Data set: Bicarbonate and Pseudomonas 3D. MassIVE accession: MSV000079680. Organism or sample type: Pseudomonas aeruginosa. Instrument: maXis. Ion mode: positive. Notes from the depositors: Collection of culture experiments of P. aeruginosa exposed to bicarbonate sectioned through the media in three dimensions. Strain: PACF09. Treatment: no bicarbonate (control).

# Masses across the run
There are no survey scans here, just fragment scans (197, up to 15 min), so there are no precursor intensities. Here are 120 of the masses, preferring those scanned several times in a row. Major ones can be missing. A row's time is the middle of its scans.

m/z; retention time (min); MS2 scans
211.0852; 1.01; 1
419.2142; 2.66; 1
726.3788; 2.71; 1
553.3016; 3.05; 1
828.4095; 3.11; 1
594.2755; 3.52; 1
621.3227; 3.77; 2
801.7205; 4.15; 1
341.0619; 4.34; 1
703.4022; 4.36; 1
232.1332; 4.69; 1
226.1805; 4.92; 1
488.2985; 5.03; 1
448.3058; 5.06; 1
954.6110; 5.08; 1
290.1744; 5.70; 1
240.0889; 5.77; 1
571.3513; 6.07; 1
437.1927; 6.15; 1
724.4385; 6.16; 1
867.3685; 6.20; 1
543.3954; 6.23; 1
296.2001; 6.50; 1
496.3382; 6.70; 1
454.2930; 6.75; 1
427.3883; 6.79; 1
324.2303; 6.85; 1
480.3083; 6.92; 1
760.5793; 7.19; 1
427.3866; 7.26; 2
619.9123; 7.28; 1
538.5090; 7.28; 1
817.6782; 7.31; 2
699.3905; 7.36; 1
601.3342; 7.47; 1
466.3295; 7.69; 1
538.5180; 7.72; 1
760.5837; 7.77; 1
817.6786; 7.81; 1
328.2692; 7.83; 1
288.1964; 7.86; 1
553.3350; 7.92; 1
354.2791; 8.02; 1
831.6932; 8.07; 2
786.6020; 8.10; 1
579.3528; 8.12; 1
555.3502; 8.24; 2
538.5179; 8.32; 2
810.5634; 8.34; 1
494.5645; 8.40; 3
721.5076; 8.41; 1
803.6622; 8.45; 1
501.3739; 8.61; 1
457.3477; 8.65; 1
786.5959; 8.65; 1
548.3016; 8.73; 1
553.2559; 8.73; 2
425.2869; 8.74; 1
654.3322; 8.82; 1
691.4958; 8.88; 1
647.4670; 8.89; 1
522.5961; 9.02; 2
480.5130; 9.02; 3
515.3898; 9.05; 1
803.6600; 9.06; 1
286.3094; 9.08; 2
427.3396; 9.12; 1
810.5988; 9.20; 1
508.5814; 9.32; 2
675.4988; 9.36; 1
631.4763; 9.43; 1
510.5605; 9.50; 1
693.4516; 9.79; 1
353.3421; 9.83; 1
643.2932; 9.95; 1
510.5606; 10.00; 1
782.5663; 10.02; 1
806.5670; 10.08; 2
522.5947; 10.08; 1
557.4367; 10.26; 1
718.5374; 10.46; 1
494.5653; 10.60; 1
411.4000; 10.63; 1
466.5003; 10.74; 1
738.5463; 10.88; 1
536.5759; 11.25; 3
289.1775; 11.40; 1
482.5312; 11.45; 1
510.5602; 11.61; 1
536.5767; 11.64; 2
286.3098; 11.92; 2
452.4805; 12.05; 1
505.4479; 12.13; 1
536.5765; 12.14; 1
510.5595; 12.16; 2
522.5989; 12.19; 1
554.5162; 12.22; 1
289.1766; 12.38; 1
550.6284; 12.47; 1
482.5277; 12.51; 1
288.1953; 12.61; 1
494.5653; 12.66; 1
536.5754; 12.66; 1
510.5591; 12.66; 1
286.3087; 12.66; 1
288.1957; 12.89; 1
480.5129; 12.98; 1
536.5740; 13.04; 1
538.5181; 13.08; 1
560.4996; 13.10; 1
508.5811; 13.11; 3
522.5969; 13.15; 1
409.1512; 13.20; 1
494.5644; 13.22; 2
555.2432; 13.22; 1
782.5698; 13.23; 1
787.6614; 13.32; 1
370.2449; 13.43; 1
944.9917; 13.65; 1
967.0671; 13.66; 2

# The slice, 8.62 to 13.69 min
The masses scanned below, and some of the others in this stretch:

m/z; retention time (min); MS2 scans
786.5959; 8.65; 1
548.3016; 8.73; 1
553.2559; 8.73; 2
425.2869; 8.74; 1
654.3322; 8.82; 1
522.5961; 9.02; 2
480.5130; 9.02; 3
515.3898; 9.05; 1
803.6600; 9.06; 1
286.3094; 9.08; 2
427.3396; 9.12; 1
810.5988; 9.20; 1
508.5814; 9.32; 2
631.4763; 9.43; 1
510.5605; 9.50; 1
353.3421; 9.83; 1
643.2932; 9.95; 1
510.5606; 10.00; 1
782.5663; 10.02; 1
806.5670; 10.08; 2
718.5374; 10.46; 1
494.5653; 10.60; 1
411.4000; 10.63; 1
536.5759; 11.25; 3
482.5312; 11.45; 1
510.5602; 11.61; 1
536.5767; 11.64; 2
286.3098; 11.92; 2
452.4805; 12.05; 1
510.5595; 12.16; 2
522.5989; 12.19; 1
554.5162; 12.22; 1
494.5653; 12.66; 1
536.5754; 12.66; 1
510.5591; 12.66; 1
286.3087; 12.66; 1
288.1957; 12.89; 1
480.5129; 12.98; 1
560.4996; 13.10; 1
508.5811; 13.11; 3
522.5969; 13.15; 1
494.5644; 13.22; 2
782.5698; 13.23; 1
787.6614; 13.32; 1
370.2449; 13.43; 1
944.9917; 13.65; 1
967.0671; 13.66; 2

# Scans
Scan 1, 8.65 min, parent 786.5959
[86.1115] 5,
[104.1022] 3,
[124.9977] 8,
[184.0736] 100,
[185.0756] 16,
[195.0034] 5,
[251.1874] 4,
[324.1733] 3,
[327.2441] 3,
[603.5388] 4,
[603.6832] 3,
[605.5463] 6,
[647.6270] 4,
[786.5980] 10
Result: Tentative composition C44H85NO8P+. Estimated probability 0.74. Likely class: Glycerophospholipids.
Assigned peaks:
  m/z 786.5980 C44H85NO8P+ (precursor)
  m/z 605.5463 C39H73O4+
  m/z 184.0736 C5H15NO4P+

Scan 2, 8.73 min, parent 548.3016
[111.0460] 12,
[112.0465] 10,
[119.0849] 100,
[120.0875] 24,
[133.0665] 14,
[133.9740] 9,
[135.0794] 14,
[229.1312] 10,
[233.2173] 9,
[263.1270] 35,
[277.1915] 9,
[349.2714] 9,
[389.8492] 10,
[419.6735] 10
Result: Tentative composition C34H38N5O2+. Estimated probability 0.57.
Assigned peaks:
  m/z 277.1915 C16H25N2O2+
  m/z 263.1270 C16H15N4+
  m/z 229.1312 C12H15N5+•
  m/z 135.0794 C9H11O+
  m/z 119.0849 C9H11+

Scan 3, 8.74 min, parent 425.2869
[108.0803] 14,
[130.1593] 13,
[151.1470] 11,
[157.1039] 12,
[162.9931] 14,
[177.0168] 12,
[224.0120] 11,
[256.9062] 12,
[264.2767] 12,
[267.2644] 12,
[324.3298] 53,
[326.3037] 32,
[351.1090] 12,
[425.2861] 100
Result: Low-mass fragments fit 130.1593 C8H20N+, 108.0803 C7H10N+.

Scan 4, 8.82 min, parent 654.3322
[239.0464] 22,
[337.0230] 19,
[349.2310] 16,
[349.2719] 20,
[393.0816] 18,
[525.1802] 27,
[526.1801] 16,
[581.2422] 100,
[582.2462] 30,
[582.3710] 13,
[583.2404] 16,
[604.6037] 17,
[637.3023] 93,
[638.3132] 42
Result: Tentative composition C33H54NO8P2+. This spectrum alone may not be enough to confirm it. Estimated probability 0.65.
Assigned peaks:
  m/z 638.3132 C33H52O8P2+•
  m/z 637.3023 C33H51O8P2+ (loss of NH3)
  m/z 583.2404 C28H43NO8P2+•
  m/z 581.2422 C29H43O8P2+ (loss of C4H11N)
  m/z 525.1802 C25H35O8P2+
  m/z 349.2719 C22H37O3+
  m/z 239.0464 C11H12O4P+
Ranked candidates for C33H50O8P2 [M+NH4]+:
  CC(C)(C)c1ccc(OP2(=O)OCC3(CO2)COP(=O)(Oc2ccc(C(C)(C)C)cc2C(C)(C)C)OC3)c(C(C)(C)C)c1, p=0.30
  something else, p=0.70

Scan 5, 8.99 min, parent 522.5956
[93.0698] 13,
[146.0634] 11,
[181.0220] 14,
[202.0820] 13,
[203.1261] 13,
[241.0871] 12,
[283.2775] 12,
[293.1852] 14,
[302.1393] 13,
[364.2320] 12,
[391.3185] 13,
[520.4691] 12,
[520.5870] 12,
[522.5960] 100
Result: Tentative composition C36H76N+. A better scan would help confirm this. Much of the strong signal is not assigned to this ion.

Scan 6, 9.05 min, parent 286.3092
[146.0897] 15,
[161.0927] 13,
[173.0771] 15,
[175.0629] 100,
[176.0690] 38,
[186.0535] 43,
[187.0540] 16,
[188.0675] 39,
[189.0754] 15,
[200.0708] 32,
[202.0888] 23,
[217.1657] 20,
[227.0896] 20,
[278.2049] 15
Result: No annotation.

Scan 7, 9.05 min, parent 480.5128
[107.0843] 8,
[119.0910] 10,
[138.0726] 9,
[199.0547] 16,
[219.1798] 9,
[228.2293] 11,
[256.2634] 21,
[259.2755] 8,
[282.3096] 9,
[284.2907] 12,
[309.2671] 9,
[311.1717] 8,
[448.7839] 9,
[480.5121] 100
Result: Tentative composition C32H66NO+. A better scan would help confirm this.

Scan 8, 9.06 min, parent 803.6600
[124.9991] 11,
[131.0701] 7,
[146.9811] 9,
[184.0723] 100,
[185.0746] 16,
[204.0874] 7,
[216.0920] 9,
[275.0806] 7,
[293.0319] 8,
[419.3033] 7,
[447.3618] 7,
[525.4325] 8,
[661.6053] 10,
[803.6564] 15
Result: Tentative composition C45H92N2O7P+. Estimated probability 0.57.
Assigned peaks:
  m/z 803.6564 C45H92N2O7P+ (precursor)
  m/z 447.3618 C25H52O4P+
  m/z 184.0723 C5H15NO4P+
  m/z 131.0701 C6H11O3+

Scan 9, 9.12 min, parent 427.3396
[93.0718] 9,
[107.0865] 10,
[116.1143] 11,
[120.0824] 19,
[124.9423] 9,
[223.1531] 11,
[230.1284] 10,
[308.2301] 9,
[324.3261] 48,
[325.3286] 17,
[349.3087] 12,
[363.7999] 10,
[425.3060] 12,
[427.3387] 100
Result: Low-mass fragments fit 107.0865 C8H11+.

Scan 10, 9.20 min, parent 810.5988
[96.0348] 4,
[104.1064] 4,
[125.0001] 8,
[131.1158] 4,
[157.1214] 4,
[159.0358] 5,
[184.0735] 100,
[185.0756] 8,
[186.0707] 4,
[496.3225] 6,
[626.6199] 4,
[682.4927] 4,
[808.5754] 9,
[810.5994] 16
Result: Ion C46H85NO8P+, likely [M+H]+ of C46H84NO8P; structure open. Estimated probability 0.98. Likely class: Glycerophospholipids.
Assigned peaks:
  m/z 810.5994 C46H85NO8P+ (precursor)
  m/z 184.0735 C5H15NO4P+
  m/z 157.1214 C9H17O2+
  m/z 125.0001 C2H6O4P+
  m/z 104.1064 C5H14NO+

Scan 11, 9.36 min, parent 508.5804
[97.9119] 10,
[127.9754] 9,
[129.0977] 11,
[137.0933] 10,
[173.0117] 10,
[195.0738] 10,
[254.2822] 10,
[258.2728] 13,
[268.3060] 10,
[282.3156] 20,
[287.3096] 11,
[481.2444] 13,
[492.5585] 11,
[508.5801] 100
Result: Tentative composition C35H74N+.

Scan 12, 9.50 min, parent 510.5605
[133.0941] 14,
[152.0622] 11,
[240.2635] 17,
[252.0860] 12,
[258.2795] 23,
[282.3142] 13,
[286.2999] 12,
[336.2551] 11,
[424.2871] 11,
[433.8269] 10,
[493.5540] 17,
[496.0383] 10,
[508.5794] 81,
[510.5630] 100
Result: Tentative composition C34H72NO+.

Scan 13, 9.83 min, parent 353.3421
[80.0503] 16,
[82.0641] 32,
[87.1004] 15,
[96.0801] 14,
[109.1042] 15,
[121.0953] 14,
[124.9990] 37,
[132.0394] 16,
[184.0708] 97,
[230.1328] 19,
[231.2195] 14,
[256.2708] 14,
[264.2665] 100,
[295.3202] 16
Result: Low-mass fragments fit 80.0503 C5H6N+.

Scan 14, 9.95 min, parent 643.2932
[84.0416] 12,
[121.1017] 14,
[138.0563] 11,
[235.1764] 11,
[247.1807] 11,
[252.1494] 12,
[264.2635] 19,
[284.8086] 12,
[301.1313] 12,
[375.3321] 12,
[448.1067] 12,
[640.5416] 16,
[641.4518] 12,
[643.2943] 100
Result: Composition C33H50NaO7P2+; not identified further. Another ion of the same compound would help confirm this.

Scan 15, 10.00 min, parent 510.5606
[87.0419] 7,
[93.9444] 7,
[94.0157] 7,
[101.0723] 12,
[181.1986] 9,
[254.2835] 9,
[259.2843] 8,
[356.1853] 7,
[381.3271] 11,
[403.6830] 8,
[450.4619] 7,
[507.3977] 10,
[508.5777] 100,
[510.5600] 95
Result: Tentative composition C34H72NO+. A better scan would help confirm this.

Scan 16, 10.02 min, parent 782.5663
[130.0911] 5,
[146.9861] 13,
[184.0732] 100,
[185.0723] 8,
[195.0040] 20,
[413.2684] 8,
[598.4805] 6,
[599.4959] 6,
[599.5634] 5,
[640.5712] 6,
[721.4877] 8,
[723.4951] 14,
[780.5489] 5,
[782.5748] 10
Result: Ion C44H81NO8P+, likely [M+H]+ of C44H80NO8P; structure open. Estimated probability 0.71. Likely class: Glycerophospholipids.
Assigned peaks:
  m/z 782.5748 C44H81NO8P+ (precursor)
  m/z 723.4951 C41H72O8P+ (loss of C3H9N)
  m/z 195.0040 C5H8O6P+
  m/z 184.0732 C5H15NO4P+

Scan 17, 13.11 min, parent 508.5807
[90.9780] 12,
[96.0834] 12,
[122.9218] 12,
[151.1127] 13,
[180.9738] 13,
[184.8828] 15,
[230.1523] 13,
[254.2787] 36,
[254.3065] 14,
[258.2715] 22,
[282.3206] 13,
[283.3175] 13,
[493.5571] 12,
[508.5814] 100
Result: Tentative composition C35H74N+. A better scan would help confirm this. Much of the strong signal is not assigned to this ion.

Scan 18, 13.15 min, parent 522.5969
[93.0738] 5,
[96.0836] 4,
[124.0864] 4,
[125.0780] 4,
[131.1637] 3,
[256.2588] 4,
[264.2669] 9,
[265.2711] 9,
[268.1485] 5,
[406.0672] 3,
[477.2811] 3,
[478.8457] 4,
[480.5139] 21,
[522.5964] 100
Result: Tentative composition C36H76N+.

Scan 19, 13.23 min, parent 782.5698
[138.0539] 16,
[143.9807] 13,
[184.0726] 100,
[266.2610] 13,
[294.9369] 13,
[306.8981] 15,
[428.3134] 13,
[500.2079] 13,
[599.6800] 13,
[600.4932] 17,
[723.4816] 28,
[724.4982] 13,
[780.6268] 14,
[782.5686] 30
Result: Probably PC 36:4, C44H80NO8P, as [M+H]+.

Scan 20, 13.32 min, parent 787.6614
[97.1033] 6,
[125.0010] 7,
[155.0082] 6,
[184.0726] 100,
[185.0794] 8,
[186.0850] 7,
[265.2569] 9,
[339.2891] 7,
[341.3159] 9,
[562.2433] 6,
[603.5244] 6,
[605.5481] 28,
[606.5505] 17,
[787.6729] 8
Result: No confident match or formula.

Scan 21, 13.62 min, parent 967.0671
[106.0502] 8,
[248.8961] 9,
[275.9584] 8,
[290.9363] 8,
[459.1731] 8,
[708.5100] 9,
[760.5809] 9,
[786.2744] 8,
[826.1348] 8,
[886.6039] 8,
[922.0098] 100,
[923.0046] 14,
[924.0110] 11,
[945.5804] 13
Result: Neutral losses: C2H7N to 922.0098. Low-mass fragments fit 106.0502 C3H8NO3+.

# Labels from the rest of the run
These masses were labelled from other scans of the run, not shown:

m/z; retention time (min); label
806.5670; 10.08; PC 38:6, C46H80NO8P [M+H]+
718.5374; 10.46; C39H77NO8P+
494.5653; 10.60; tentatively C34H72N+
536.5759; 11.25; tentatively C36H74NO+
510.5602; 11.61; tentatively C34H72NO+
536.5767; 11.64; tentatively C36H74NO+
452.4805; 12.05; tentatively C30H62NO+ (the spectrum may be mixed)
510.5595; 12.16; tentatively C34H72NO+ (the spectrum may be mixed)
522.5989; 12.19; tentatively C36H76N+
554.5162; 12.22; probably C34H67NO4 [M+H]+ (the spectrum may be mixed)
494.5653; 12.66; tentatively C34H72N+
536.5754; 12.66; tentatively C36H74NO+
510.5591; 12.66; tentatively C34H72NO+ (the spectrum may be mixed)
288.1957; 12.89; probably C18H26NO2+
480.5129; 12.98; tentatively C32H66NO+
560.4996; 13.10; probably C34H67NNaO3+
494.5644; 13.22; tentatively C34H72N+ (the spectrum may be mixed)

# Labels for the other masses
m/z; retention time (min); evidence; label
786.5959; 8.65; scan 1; tentatively C44H85NO8P+
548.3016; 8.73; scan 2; tentatively C34H38N5O2+
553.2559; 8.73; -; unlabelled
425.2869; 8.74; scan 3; unlabelled
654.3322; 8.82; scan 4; tentatively C33H54NO8P2+
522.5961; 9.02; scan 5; tentatively C36H76N+ (the spectrum may be mixed)
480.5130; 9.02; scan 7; tentatively C32H66NO+
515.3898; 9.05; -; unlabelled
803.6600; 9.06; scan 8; tentatively C45H92N2O7P+
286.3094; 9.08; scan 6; unlabelled
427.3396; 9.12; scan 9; unlabelled
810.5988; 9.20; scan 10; probably C46H84NO8P [M+H]+
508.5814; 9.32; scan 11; tentatively C35H74N+
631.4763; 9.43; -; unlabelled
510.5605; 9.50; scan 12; tentatively C34H72NO+
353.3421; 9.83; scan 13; unlabelled
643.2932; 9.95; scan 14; probably C33H50NaO7P2+
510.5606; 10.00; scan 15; tentatively C34H72NO+
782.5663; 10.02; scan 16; probably C44H80NO8P [M+H]+
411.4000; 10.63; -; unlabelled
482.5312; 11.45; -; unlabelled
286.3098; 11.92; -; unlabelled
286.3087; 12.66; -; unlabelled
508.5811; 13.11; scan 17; tentatively C35H74N+ (the spectrum may be mixed)
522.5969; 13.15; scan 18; tentatively C36H76N+
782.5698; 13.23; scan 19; likely PC 36:4, C44H80NO8P [M+H]+
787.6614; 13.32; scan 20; unlabelled
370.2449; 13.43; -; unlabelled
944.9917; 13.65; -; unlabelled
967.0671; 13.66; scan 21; unlabelled